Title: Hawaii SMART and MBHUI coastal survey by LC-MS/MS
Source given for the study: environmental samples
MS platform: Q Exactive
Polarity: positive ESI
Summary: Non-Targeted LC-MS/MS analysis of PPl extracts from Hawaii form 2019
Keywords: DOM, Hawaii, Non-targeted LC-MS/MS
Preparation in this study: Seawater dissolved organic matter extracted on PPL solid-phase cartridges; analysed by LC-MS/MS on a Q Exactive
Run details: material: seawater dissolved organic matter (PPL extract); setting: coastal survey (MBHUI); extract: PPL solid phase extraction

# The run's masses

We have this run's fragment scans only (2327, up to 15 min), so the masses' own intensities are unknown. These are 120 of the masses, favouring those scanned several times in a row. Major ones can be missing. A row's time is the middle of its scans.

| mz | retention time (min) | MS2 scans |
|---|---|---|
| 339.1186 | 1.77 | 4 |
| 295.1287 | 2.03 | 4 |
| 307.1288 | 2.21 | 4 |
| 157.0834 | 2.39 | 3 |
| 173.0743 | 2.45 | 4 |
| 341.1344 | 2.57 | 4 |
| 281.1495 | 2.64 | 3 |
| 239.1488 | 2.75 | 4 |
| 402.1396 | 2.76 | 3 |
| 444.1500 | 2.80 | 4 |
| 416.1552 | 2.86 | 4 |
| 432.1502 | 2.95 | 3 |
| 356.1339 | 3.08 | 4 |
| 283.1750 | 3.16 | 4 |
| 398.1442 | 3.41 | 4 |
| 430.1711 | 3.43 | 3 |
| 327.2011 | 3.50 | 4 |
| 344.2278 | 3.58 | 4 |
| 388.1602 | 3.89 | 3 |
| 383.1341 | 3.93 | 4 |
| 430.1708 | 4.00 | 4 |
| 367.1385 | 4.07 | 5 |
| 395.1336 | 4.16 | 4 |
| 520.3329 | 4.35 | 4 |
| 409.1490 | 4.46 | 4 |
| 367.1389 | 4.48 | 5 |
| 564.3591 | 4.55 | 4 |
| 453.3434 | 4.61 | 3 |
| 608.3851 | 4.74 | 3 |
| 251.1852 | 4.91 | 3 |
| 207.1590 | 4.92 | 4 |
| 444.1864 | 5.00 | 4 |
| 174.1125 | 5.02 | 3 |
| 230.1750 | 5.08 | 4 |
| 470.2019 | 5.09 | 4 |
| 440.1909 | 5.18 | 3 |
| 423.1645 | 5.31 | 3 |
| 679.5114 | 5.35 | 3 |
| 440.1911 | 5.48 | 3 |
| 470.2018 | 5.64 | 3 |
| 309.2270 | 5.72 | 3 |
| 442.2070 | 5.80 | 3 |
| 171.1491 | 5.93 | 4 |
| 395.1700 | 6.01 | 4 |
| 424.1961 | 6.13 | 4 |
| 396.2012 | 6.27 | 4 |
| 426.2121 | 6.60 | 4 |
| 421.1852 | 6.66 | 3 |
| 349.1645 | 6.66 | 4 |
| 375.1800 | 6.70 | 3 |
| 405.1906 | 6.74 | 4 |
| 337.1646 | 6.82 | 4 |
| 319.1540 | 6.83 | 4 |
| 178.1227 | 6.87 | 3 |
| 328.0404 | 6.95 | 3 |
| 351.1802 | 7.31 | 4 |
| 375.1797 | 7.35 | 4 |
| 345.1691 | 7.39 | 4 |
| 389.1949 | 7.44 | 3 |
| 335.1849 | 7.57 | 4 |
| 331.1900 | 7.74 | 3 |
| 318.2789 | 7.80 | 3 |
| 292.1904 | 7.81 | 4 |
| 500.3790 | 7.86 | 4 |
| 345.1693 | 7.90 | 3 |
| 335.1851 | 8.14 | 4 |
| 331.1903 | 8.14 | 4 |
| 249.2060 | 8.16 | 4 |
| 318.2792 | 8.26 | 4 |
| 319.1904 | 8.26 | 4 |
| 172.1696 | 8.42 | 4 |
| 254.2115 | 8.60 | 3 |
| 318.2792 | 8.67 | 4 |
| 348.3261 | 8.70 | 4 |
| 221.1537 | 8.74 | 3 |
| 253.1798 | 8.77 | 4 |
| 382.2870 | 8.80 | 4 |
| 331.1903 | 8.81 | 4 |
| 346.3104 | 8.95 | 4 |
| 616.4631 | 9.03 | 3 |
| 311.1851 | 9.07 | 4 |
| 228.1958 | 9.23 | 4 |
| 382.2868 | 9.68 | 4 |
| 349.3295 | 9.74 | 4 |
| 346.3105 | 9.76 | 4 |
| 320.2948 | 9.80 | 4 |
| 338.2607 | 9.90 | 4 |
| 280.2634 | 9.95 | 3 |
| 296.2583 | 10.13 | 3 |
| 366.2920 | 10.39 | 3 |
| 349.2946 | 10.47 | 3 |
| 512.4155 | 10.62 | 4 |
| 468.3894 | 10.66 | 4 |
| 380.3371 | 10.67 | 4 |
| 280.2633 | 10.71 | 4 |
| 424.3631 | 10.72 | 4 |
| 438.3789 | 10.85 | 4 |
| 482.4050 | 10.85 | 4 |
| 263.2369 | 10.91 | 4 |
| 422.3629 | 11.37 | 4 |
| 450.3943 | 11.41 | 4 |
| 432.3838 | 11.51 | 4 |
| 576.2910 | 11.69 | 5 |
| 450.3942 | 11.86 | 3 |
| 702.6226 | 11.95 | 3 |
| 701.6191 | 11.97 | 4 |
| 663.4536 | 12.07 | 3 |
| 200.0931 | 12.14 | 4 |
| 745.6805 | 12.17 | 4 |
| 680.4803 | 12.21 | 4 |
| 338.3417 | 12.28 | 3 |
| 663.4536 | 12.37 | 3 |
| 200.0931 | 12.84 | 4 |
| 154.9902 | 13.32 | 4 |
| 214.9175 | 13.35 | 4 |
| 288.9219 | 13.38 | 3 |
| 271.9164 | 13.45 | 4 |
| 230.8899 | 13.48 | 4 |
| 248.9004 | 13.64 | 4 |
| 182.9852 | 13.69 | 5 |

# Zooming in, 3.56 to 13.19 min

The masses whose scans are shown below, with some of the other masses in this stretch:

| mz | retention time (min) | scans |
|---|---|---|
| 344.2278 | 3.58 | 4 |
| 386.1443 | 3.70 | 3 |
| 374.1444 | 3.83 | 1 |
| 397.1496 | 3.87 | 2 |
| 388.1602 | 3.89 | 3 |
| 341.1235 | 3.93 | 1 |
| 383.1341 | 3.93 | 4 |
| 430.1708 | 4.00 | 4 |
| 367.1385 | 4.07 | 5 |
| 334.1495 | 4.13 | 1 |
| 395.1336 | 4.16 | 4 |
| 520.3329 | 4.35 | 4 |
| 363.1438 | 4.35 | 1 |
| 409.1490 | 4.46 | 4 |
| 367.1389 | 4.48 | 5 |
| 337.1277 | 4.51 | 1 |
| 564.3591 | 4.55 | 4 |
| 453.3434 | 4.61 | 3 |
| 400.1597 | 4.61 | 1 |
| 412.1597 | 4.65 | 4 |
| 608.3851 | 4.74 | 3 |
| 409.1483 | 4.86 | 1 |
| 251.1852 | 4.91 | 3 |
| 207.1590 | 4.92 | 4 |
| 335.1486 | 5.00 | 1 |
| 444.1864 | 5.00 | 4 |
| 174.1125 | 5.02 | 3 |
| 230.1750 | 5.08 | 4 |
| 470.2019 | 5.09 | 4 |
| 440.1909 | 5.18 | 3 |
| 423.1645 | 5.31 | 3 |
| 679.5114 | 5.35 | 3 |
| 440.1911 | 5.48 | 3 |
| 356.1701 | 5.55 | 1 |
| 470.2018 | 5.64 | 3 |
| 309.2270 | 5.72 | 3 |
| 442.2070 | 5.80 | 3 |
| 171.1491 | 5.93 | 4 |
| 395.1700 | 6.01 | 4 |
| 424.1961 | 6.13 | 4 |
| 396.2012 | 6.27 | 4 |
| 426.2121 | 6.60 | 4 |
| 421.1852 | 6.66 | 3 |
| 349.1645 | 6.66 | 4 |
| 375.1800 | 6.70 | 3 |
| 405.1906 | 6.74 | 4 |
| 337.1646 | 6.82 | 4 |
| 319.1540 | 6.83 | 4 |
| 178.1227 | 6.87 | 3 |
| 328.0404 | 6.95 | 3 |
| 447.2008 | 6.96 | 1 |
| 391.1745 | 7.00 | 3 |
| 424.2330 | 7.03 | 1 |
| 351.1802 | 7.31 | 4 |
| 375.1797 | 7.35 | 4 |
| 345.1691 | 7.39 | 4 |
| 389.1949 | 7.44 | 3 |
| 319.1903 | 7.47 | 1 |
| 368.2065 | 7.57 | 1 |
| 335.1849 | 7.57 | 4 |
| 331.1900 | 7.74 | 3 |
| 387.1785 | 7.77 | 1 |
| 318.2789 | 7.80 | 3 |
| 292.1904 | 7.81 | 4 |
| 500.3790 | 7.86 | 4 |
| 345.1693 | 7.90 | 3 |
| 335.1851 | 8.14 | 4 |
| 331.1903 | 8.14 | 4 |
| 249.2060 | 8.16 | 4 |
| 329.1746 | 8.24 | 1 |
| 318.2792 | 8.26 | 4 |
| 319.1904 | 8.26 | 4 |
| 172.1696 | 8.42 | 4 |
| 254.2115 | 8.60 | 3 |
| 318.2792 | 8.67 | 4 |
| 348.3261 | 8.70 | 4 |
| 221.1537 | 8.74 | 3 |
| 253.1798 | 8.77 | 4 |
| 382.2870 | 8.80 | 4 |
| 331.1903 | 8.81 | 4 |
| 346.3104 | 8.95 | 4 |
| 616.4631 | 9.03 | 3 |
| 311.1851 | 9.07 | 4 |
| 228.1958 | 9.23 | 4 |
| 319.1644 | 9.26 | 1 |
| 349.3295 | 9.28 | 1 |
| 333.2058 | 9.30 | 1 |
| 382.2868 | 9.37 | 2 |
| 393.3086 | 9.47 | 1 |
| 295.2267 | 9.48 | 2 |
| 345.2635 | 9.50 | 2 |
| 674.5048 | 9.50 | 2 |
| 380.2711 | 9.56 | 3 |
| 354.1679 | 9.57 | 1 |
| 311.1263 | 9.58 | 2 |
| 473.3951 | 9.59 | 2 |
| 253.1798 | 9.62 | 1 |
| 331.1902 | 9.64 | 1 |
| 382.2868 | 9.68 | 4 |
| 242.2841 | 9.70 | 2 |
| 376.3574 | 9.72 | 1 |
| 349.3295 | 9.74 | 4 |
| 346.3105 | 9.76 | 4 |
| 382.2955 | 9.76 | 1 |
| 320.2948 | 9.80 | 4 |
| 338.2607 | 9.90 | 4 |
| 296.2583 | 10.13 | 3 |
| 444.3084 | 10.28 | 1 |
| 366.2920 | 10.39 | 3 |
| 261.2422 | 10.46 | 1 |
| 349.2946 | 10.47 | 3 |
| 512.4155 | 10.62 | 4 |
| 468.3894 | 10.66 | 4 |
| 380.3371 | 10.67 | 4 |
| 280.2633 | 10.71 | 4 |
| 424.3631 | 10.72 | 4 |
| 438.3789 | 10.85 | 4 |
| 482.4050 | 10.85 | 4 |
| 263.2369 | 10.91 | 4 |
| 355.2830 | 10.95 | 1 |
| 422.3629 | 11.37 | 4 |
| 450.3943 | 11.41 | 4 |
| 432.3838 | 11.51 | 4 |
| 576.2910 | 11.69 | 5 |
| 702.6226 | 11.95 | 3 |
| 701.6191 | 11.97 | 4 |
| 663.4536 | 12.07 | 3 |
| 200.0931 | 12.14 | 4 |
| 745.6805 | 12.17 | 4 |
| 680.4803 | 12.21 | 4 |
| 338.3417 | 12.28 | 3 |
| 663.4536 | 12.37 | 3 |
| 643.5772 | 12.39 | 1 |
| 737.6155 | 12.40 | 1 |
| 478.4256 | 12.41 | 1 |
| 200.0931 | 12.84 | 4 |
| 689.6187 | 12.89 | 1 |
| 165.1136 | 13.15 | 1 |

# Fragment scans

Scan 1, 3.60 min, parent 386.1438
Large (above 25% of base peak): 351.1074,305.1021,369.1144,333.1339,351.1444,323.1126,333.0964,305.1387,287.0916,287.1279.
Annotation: The ion is C17H24NO9+.

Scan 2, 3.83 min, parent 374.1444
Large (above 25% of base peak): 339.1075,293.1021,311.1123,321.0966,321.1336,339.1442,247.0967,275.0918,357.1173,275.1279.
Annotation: C16H24NO9+; most likely C16H20O9 as [M+NH4]+. No structure assigned.

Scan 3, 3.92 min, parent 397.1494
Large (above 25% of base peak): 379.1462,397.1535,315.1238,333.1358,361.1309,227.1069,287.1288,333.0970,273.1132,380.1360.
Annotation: Not annotated.

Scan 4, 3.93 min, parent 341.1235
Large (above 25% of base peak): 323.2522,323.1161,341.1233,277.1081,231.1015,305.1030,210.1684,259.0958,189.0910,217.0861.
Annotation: C16H21O8+; most likely C16H20O8 as [M+H]+. No structure assigned. Estimated probability 0.74.
Annotated peaks: 189.0910 C12H13O2+ (loss of C4H8O6) | 217.0861 C13H13O3+ (loss of C3H8O5) | 231.1015 C14H15O3+ (loss of C2H6O5) | 277.1081 C15H17O5+ (loss of CH2O2 + H2O) | 305.1030 C16H17O6+ (loss of 2 H2O) | 341.1233 C16H21O8+ precursor

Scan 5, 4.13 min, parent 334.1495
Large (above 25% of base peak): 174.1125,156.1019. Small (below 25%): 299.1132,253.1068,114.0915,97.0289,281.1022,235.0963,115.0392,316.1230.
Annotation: C14H24NO8+; most likely C14H23NO8 as [M+H]+. No structure assigned. Estimated probability 0.74.
Annotated peaks: 97.0289 C5H5O2+ | 114.0915 C6H12NO+ | 115.0392 C5H7O3+ | 156.1019 C8H14NO2+ (loss of C6H10O6) | 174.1125 C8H16NO3+ (loss of C6H8O5) | 235.0963 C13H15O4+ | 281.1022 C14H17O6+ (loss of 2 H2O + NH3) | 299.1132 C14H19O7+ (loss of H2O + NH3)

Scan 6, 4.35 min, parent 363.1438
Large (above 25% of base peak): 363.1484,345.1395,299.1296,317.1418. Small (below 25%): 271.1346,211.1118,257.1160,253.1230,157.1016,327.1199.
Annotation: C19H23O7+; most likely C19H22O7 as [M+H]+. No structure assigned. Estimated probability 0.82.
Annotated peaks: 157.1016 C12H13+ | 211.1118 C15H15O+ (loss of C4H8O6) | 253.1230 C17H17O2+ (loss of C2H6O5) | 271.1346 C17H19O3+ (loss of C2H4O4) | 299.1296 C18H19O4+ (loss of CH2O2 + H2O) | 363.1484 C19H23O7+ precursor

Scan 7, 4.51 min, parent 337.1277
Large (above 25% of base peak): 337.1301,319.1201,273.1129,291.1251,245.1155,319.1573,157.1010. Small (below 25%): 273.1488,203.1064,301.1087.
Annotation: The ion is C17H21O7+. Estimated probability 0.98.
Annotated peaks: 157.1010 C12H13+ (loss of C5H8O7) | 203.1064 C13H15O2+ (loss of C4H6O5) | 273.1129 C16H17O4+ (loss of CH2O2 + H2O) | 301.1087 C17H17O5+ (loss of 2 H2O) | 337.1301 C17H21O7+ precursor

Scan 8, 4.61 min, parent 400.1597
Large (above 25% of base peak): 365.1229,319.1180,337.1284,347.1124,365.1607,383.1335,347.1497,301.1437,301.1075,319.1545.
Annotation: C18H26NO9+; most likely C18H22O9 as [M+NH4]+. No structure assigned.

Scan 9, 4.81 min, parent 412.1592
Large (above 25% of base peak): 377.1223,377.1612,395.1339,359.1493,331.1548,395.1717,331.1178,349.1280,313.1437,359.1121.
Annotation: C19H26NO9+; most likely C19H22O9 as [M+NH4]+. No structure assigned.

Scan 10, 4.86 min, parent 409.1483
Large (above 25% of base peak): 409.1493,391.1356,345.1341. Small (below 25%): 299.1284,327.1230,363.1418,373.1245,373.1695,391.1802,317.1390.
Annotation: The ion is C20H25O9+. Estimated probability 0.99.
Annotated peaks: 299.1284 C18H19O4+ (loss of C2H6O5) | 317.1390 C18H21O5+ (loss of C2H4O4) | 327.1230 C19H19O5+ | 345.1341 C19H21O6+ (loss of CH2O2 + H2O) | 409.1493 C20H25O9+ precursor

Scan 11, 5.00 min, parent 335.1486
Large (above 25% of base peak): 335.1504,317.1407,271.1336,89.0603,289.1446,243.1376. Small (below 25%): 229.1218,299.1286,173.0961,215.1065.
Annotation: C18H23O6+; most likely C18H22O6 as [M+H]+. No structure assigned. Estimated probability 0.86.
Annotated peaks: 89.0603 C4H9O2+ | 173.0961 C12H13O+ (loss of C6H10O5) | 215.1065 C14H15O2+ (loss of C4H8O4) | 271.1336 C17H19O3+ (loss of CH2O2 + H2O) | 289.1446 C17H21O4+ (loss of CH2O2) | 299.1286 C18H19O4+ (loss of 2 H2O) | 335.1504 C18H23O6+ precursor

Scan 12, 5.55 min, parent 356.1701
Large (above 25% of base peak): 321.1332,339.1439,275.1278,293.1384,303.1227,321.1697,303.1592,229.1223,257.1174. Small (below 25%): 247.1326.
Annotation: C17H26NO7+; most likely C17H22O7 as [M+NH4]+. No structure assigned. Estimated probability 0.98.
Annotated peaks: 229.1223 C15H17O2+ | 257.1174 C16H17O3+ | 275.1278 C16H19O4+ | 293.1384 C16H21O5+ (loss of CH5NO2) | 303.1227 C17H19O5+ (loss of 2 H2O + NH3)

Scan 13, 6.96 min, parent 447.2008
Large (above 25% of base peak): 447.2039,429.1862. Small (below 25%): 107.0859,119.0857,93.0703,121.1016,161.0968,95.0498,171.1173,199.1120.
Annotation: C24H31O8+; most likely C24H30O8 as [M+H]+. No structure assigned. Estimated probability 0.84.
Annotated peaks: 93.0703 C7H9+ | 95.0498 C6H7O+ | 107.0859 C8H11+ | 119.0857 C9H11+ | 121.1016 C9H13+ | 161.0968 C11H13O+ | 171.1173 C13H15+ | 199.1120 C14H15O+ | 447.2039 C24H31O8+ precursor

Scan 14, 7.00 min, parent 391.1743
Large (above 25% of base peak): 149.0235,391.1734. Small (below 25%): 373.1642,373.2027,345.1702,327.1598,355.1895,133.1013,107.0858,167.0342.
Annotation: Ranked ion formulas (unconfirmed): C21H27O7+, score 0.78. The first would be C21H26O7 as [M+H]+. Assuming C21H27O7+: fragment formulas: 345.1702 C20H25O5+, 327.1598 C20H23O4+, 167.0342 C8H7O4+, 149.0235 C8H5O3+, 133.1013 C10H13+, 107.0858 C8H11+. Mass differences fit H2O to 373.1642, CH2O2 to 345.1702, CH2O2 + H2O to 327.1598.

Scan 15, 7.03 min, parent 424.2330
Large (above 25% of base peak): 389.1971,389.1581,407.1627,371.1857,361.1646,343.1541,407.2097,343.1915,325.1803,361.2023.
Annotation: C22H34NO7+; most likely C22H30O7 as [M+NH4]+. No structure assigned. Estimated probability 0.87.
Annotated peaks: 325.1803 C21H25O3+ | 343.1541 C20H23O5+ | 343.1915 C21H27O4+ | 361.2023 C21H29O5+ (loss of CH5NO2) | 371.1857 C22H27O5+ (loss of 2 H2O + NH3) | 389.1971 C22H29O6+ (loss of H2O + NH3)

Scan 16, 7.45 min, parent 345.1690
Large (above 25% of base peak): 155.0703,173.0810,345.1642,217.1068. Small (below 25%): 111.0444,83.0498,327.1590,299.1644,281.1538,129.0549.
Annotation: Mass differences fit H2O to 327.1590, CH2O2 to 299.1644. Small ions: 155.0703 C8H11O3+, 129.0549 C6H9O3+, 111.0444 C6H7O2+, 83.0498 C5H7O+.

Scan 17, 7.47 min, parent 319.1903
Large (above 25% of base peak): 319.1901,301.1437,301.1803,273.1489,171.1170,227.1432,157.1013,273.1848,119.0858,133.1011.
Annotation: The ion is C19H27O4+. Estimated probability 1.00.
Annotated peaks: 119.0858 C9H11+ | 133.1011 C10H13+ (loss of C9H14O4) | 157.1013 C12H13+ (loss of C7H14O4) | 171.1170 C13H15+ (loss of C6H12O4) | 227.1432 C16H19O+ (loss of C3H8O3) | 273.1489 C17H21O3+ (loss of C2H6O) | 301.1803 C19H25O3+ (loss of H2O) | 319.1901 C19H27O4+ precursor

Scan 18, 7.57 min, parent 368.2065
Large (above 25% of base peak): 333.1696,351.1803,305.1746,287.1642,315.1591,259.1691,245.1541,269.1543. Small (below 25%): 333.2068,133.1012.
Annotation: C19H30NO6+; most likely C19H26O6 as [M+NH4]+. No structure assigned. Estimated probability 0.96.
Annotated peaks: 133.1012 C10H13+ | 245.1541 C16H21O2+ (loss of C3H9NO4) | 269.1543 C18H21O2+ | 287.1642 C18H23O3+ | 351.1803 C19H27O6+ (loss of NH3)

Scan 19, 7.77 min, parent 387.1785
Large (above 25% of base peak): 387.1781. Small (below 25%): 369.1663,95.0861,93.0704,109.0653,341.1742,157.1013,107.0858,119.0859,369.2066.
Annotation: Tentative composition C20H28NaO6+. Another ion of the same compound would help confirm this. Estimated probability 0.70.
Annotated peaks: 93.0704 C7H9+ | 95.0861 C7H11+ | 107.0858 C8H11+ | 109.0653 C7H9O+ | 119.0859 C9H11+ | 157.1013 C12H13+ | 341.1742 C19H26NaO4+ (loss of CH2O2) | 387.1781 C20H28NaO6+ precursor

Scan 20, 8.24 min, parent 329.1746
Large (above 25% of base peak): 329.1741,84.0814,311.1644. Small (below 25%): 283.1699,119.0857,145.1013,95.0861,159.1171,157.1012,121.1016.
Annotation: Mass differences fit H2O to 311.1644, CH2O2 to 283.1699. Small ions: 159.1171 C12H15+, 157.1012 C12H13+, 145.1013 C11H13+, 121.1016 C9H13+, 119.0857 C9H11+, 95.0861 C7H11+, 84.0814 C5H10N+. Often a marker: 84.0814 (lysine or pipecolate immonium); isomers are possible.

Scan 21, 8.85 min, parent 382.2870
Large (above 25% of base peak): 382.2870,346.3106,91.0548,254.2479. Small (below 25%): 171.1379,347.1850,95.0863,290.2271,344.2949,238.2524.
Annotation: Ranked ion formulas (unconfirmed): C23H41ClNO+, score 0.15. Mass differences fit HCl to 346.3106. Small ions: 95.0863 C7H11+, 91.0548 C7H7+. Often a marker: 91.0548 (benzyl or tropylium); isomers are possible.

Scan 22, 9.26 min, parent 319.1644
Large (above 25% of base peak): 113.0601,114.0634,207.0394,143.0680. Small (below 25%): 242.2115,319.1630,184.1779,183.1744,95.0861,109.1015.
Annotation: Small ions: 113.0601 C6H9O2+, 109.1015 C8H13+, 95.0861 C7H11+.

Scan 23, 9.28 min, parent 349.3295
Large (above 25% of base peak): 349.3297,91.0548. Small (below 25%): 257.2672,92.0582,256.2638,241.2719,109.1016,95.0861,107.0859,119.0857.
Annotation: C23H42NO+; most likely C23H42NO as [M]+. No structure assigned. What was isolated is the M+1 isotope of that ion. Estimated probability 0.80.

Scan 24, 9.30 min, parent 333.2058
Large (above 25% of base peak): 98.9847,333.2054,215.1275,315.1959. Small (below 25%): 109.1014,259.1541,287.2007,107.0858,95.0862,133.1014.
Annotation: The ion is C20H29O4+. Estimated probability 1.00.
Annotated peaks: 95.0862 C7H11+ | 107.0858 C8H11+ | 109.1014 C8H13+ | 133.1014 C10H13+ | 287.2007 C19H27O2+ (loss of CH2O2) | 315.1959 C20H27O3+ (loss of H2O) | 333.2054 C20H29O4+ precursor

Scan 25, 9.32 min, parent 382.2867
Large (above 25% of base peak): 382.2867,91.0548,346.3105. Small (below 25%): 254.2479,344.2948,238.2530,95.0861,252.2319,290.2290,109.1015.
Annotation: Mass differences fit HCl to 346.3105. Small ions: 95.0861 C7H11+, 91.0548 C7H7+. Often a marker: 91.0548 (benzyl or tropylium); isomers are possible.

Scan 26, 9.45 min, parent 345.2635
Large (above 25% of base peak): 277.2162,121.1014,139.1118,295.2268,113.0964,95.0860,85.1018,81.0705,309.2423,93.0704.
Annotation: A weak lead: FA 18:1;O3 methyl ester, C19H36O5, [M+H]+. Estimated probability 0.54.
Annotated peaks: 81.0705 C6H9+ | 85.1018 C6H13+ | 93.0704 C7H9+ | 95.0860 C7H11+ | 113.0964 C7H13O+ | 121.1014 C9H13+ | 139.1118 C9H15O+ | 277.2162 C18H29O2+ | 295.2268 C18H31O3+

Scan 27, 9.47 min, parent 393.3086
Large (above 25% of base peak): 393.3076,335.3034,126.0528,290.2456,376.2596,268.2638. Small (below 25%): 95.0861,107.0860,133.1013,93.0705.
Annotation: Small ions: 133.1013 C10H13+, 107.0860 C8H11+, 95.0861 C7H11+, 93.0705 C7H9+.

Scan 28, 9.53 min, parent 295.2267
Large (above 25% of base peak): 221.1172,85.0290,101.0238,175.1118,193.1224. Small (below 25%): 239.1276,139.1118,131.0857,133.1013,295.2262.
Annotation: The ion is C18H31O3+. This scan alone may not settle the call. Estimated probability 0.98.
Annotated peaks: 85.0290 C4H5O2+ | 101.0238 C4H5O3+ (loss of C14H26) | 131.0857 C10H11+ | 133.1013 C10H13+ (loss of C8H18O3) | 139.1118 C9H15O+ (loss of C9H16O2) | 193.1224 C12H17O2+ (loss of C6H14O) | 295.2262 C18H31O3+ precursor

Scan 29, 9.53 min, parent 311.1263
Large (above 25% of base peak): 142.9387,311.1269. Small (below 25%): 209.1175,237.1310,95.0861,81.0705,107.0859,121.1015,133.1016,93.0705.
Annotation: Small ions: 133.1016 C10H13+, 121.1015 C9H13+, 107.0859 C8H11+, 95.0861 C7H11+, 93.0705 C7H9+, 81.0705 C6H9+.

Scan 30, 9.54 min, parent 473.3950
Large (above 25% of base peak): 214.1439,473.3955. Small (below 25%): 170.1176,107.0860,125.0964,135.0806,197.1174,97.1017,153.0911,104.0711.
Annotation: Ranked ion formulas (unconfirmed): C26H53N2O5+, score 0.62. Assuming C26H53N2O5+: assigned ions: 214.1439 C11H20NO3+, 197.1174 C11H17O3+, 170.1176 C9H16NO2+, 153.0911 C9H13O2+, 135.0806 C9H11O+, 125.0964 C8H13O+, 107.0860 C8H11+, 104.0711 C4H10NO2+, 97.1017 C7H13+.

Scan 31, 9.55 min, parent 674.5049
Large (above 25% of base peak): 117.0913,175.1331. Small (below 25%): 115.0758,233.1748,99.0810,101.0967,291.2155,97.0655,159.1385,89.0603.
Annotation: [M+NH4]+ of C33H68O12, probably PPG (11), CC(O)COC(C)COC(C)COC(C)COC(C)COC(C)COC(C)COC(C)COC(C)COC(C)COC(C)CO. Estimated probability 0.71.
Possible structures for C33H68O12 [M+NH4]+ (probability): PPG (11), CC(O)COC(C)COC(C)COC(C)COC(C)COC(C)COC(C)COC(C)COC(C)COC(C)COC(C)CO: 0.71 | not listed: 0.29
Annotated peaks: 99.0810 C6H11O+ | 115.0758 C6H11O2+ | 117.0913 C6H13O2+ | 175.1331 C9H19O3+ | 233.1748 C12H25O4+

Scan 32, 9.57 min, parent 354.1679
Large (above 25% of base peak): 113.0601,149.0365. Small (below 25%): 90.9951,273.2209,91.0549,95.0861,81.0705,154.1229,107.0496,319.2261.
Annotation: Ranked ion formulas (unconfirmed): C14H29NO7P+, score 0.54. Assuming C14H29NO7P+: peaks explained: 149.0365 C5H10O3P+, 113.0601 C6H9O2+, 95.0861 C7H11+, 91.0549 C7H7+, 81.0705 C6H9+.

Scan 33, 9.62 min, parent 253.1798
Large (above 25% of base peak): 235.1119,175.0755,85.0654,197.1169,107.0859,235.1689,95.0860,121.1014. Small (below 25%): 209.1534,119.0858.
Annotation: C15H25O3+; most likely C15H24O3 as [M+H]+. No structure assigned. Estimated probability 0.84.
Annotated peaks: 85.0654 C5H9O+ (loss of C10H16O2) | 95.0860 C7H11+ (loss of C8H14O3) | 107.0859 C8H11+ (loss of C7H14O3) | 119.0858 C9H11+ (loss of C6H14O3) | 121.1014 C9H13+ (loss of C6H12O3) | 197.1169 C11H17O3+ (loss of C4H8) | 209.1534 C13H21O2+ (loss of C2H4O)

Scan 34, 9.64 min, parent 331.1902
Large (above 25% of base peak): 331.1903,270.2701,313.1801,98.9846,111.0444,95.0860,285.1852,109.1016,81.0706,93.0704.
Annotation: The ion is C20H27O4+. Estimated probability 0.99.
Annotated peaks: 81.0706 C6H9+ | 93.0704 C7H9+ | 95.0860 C7H11+ | 109.1016 C8H13+ | 111.0444 C6H7O2+ | 285.1852 C19H25O2+ (loss of CH2O2) | 313.1801 C20H25O3+ (loss of H2O) | 331.1903 C20H27O4+ precursor

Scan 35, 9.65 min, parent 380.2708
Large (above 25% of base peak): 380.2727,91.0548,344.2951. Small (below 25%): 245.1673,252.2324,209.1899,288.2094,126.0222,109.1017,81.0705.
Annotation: Mass differences fit HCl to 344.2951. Small ions: 109.1017 C8H13+, 91.0548 C7H7+, 81.0705 C6H9+. Often a marker: 91.0548 (benzyl or tropylium); isomers are possible.

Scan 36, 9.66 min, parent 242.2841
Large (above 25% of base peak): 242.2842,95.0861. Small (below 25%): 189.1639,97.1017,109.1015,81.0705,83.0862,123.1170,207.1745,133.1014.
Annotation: Tentative composition C16H36N+.

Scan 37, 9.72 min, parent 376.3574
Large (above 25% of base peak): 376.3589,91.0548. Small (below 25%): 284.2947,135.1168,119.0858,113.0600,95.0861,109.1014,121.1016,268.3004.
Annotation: C25H46NO+; most likely C25H46NO as [M]+. No structure assigned. Estimated probability 0.83.
Annotated peaks: 91.0548 C7H7+ | 95.0861 C7H11+ | 109.1014 C8H13+ | 119.0858 C9H11+ | 121.1016 C9H13+ | 135.1168 C10H15+ | 268.3004 C18H38N+ (loss of C7H8O) | 376.3589 C25H46NO+ precursor

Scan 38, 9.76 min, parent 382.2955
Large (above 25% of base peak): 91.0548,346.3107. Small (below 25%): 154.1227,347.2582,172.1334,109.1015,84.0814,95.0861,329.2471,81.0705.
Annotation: Ranked ion formulas (unconfirmed): C22H40NO4+, score 0.87. Assuming C22H40NO4+: fragments: 347.2582 C22H35O3+, 172.1334 C9H18NO2+, 154.1227 C9H16NO+, 109.1015 C8H13+, 95.0861 C7H11+, 91.0548 C7H7+, 84.0814 C5H10N+, 81.0705 C6H9+.

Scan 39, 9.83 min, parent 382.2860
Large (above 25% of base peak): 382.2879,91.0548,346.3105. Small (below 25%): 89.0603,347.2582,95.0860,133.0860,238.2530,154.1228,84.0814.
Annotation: Mass differences fit HCl to 346.3105. Small ions: 154.1228 C9H16NO+, 133.0860 C6H13O3+, 95.0860 C7H11+, 91.0548 C7H7+, 89.0603 C4H9O2+, 84.0814 C5H10N+. Often a marker: 91.0548 (benzyl or tropylium), 89.0603 (polyethylene glycol unit); isomers are possible.

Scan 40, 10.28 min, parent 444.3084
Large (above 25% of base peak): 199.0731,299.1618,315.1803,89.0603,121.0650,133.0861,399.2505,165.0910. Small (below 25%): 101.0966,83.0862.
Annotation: Small ions: 133.0861 C6H13O3+, 121.0650 C8H9O+, 101.0966 C6H13O+, 89.0603 C4H9O2+, 83.0862 C6H11+. Often a marker: 133.0861 (polyethylene glycol unit), 89.0603 (polyethylene glycol unit); isomers are possible.

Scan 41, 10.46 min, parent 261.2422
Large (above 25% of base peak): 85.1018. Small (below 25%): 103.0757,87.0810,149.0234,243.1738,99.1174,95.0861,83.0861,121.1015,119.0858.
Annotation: C15H33O3+; most likely C15H32O3 as [M+H]+. No structure assigned. Estimated probability 0.84.
Possible structures for C15H32O3 [M+H]+ (probability): CCCCCCCCCCOCCOCC(C)O (in silico): 0.12 | not listed: 0.88
Annotated peaks: 85.1018 C6H13+ (loss of C9H20O3) | 87.0810 C5H11O+ (loss of C10H22O2) | 103.0757 C5H11O2+ (loss of C10H22O)

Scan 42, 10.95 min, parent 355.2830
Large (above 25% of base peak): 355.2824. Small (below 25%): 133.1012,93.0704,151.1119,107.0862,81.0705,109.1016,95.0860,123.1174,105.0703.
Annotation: Tentative composition C19H40NaO4+. Another ion of the same compound would help confirm this. Estimated probability 0.65.
Annotated peaks: 81.0705 C6H9+ | 93.0704 C7H9+ | 95.0860 C7H11+ | 105.0703 C8H9+ | 107.0862 C8H11+ | 109.1016 C8H13+ | 123.1174 C9H15+ | 133.1012 C10H13+ | 151.1119 C10H15O+ | 355.2824 C19H40NaO4+ precursor

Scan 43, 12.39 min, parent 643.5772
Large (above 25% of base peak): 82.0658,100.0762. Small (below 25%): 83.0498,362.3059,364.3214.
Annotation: Ranked ion formulas (unconfirmed): C41H75N2O3+, score 0.84. The first would be C41H74N2O3 as [M+H]+. Assuming C41H75N2O3+: fragment formulas: 362.3059 C23H40NO2+, 100.0762 C5H10NO+, 83.0498 C5H7O+, 82.0658 C5H8N+.

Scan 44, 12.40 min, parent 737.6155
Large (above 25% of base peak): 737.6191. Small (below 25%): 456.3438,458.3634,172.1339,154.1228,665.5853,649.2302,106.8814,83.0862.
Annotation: Small ions: 172.1339 C9H18NO2+, 154.1228 C9H16NO+, 83.0862 C6H11+.

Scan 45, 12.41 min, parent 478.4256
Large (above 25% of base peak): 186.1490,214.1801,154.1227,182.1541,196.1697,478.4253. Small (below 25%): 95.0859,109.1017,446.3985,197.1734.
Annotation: C30H56NO3+; most likely C30H55NO3 as [M+H]+. No structure assigned. Estimated probability 0.75.
Annotated peaks: 95.0859 C7H11+ | 109.1017 C8H13+ | 154.1227 C9H16NO+ | 182.1541 C11H20NO+ | 186.1490 C10H20NO2+ | 196.1697 C12H22NO+ | 214.1801 C12H24NO2+ | 478.4253 C30H56NO3+ precursor

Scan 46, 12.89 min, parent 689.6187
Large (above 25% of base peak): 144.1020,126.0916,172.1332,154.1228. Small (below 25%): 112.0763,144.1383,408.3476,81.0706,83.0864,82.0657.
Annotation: Small ions: 154.1228 C9H16NO+, 144.1383 C8H18NO+, 144.1020 C7H14NO2+, 126.0916 C7H12NO+, 112.0763 C6H10NO+, 82.0657 C5H8N+, 81.0706 C6H9+.

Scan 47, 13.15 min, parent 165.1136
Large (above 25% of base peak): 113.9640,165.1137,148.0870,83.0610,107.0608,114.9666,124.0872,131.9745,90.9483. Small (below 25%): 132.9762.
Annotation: The ion is C8H13N4+.

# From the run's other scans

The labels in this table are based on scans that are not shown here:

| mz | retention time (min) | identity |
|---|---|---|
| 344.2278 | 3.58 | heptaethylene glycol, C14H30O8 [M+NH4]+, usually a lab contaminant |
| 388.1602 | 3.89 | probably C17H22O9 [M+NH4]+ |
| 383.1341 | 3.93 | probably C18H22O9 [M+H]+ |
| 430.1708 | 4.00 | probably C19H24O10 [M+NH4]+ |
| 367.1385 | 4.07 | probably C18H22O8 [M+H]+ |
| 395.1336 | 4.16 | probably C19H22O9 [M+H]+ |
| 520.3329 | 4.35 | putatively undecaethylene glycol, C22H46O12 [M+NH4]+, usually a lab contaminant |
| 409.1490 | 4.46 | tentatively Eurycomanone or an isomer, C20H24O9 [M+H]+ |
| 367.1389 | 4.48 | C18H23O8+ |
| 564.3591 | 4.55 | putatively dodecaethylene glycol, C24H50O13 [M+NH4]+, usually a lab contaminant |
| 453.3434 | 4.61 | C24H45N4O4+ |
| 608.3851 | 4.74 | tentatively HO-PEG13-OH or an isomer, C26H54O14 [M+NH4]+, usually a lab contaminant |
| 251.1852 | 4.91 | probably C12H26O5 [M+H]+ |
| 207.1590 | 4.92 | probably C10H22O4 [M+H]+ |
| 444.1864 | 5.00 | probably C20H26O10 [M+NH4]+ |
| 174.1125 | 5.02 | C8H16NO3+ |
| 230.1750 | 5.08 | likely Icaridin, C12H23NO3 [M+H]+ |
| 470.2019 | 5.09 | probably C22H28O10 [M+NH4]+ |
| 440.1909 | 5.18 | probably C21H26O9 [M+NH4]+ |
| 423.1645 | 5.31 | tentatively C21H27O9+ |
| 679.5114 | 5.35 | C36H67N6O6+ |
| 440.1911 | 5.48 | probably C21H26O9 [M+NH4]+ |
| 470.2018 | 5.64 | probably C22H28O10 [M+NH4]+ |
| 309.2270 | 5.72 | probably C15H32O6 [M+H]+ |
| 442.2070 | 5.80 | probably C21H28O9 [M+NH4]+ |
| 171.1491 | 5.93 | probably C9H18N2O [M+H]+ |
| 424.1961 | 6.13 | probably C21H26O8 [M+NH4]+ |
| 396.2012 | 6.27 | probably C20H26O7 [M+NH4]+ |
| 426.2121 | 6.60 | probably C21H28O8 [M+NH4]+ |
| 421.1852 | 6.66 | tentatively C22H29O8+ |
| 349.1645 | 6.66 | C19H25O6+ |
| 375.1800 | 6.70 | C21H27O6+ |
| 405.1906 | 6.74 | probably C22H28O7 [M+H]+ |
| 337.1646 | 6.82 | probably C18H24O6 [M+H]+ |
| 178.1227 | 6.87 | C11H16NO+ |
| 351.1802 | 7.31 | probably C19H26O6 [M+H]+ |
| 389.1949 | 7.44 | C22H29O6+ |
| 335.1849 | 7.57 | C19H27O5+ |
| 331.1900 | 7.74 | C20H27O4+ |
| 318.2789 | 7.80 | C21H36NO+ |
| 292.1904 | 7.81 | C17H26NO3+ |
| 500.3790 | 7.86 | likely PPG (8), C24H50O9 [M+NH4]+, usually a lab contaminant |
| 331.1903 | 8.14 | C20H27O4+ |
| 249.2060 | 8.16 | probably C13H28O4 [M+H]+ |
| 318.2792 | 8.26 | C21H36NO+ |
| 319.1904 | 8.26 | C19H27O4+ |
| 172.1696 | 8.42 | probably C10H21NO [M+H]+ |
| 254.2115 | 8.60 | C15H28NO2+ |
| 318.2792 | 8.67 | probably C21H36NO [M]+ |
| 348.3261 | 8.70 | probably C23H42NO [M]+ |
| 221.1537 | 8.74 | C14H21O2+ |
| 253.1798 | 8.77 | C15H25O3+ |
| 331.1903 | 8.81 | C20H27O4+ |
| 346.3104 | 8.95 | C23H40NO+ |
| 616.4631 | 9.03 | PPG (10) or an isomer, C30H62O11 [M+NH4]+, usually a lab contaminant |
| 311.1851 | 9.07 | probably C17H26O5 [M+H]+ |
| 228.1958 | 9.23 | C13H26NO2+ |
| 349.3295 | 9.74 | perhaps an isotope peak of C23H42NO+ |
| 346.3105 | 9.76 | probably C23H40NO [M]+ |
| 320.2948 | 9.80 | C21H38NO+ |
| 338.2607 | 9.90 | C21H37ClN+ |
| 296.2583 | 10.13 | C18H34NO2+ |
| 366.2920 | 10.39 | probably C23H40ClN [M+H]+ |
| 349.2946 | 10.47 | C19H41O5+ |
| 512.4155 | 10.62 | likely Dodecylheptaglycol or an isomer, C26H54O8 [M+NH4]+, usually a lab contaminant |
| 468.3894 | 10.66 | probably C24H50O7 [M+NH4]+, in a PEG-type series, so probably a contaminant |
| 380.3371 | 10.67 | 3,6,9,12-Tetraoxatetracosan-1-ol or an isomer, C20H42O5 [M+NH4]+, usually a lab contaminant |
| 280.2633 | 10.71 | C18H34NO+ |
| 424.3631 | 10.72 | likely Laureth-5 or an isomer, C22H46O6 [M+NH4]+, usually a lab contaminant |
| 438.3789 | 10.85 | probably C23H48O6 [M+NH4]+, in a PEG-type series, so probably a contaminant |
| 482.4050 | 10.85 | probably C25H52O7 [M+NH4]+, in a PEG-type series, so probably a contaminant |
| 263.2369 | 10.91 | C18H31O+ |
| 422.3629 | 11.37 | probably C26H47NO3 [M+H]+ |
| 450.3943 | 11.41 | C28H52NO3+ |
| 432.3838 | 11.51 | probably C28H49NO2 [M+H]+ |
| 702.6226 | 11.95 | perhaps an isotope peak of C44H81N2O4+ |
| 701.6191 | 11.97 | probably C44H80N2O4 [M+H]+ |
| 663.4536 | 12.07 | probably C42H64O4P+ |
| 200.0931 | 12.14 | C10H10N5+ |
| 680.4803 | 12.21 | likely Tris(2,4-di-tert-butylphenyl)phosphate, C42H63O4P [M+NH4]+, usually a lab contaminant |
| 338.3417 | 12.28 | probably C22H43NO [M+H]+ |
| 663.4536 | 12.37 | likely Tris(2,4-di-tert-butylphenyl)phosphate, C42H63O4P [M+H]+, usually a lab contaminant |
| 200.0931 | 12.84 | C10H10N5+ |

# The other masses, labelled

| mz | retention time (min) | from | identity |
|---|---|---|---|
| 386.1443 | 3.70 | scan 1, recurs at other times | probably C17H24NO9+ (perhaps background, or a peak's tail) |
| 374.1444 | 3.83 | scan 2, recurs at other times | probably C16H20O9 [M+NH4]+ (perhaps background, or a peak's tail) |
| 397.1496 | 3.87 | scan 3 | no label |
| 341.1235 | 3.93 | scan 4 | probably C16H20O8 [M+H]+ |
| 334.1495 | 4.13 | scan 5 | probably C14H23NO8 [M+H]+ |
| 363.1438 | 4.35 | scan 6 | probably C19H22O7 [M+H]+ |
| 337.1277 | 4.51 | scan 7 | C17H21O7+ |
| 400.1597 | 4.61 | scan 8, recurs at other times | probably C18H22O9 [M+NH4]+ (perhaps background, or a peak's tail) |
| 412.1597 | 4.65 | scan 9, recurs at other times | probably C19H22O9 [M+NH4]+ (perhaps background, or a peak's tail) |
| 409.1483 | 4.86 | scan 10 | C20H25O9+ |
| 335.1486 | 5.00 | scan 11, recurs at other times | probably C18H22O6 [M+H]+ (perhaps background, or a peak's tail) |
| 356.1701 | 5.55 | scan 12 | probably C17H22O7 [M+NH4]+ |
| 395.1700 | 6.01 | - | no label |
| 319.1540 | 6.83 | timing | probably [M+H-H2O]+ of the molecule that gives 337.1646 (C18H24O6) |
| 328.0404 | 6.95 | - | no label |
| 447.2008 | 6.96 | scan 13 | probably C24H30O8 [M+H]+ |
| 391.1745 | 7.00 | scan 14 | no label |
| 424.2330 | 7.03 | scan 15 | probably C22H30O7 [M+NH4]+ |
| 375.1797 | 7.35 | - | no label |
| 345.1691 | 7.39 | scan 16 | no label |
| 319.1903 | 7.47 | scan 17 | C19H27O4+ |
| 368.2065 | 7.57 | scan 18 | probably C19H26O6 [M+NH4]+ |
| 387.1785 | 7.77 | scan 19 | tentatively C20H28NaO6+ |
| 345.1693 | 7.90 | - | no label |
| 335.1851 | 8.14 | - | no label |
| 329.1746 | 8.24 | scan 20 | no label |
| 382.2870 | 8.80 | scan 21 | no label |
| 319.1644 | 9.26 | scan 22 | no label |
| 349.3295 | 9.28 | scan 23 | perhaps an isotope peak of C23H42NO+ |
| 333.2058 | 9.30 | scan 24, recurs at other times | C20H29O4+ (perhaps background, or a peak's tail) |
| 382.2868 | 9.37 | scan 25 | no label |
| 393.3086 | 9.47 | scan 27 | no label |
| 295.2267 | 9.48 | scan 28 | probably C18H31O3+ |
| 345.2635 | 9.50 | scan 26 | tentatively FA 18:1;O3 methyl ester, C19H36O5 [M+H]+ |
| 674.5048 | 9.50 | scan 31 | likely PPG (11), C33H68O12 [M+NH4]+, usually a lab contaminant |
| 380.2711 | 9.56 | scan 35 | no label |
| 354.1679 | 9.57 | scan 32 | no label |
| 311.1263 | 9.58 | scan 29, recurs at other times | no label (perhaps background, or a peak's tail) |
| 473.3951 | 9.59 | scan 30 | no label |
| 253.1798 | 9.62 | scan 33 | probably C15H24O3 [M+H]+ |
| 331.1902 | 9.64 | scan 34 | C20H27O4+ |
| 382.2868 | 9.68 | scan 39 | no label |
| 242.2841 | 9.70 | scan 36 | tentatively C16H36N+ |
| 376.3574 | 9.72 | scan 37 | probably C25H46NO [M]+ |
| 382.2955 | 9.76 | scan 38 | no label |
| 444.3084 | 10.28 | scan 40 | no label |
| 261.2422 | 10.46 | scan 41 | probably C15H32O3 [M+H]+ |
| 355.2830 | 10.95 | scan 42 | tentatively C19H40NaO4+ |
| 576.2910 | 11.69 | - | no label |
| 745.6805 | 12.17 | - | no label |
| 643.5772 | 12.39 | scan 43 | no label |
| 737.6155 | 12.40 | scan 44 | no label |
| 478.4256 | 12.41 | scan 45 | probably C30H55NO3 [M+H]+ |
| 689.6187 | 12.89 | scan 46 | no label |
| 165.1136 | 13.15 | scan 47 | probably C8H13N4+ |

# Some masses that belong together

- At 6.82 min, 2 masses probably come from one molecule, C18H24O6: 337.1646 [M+H]+ and 319.1540 [M+H-H2O]+.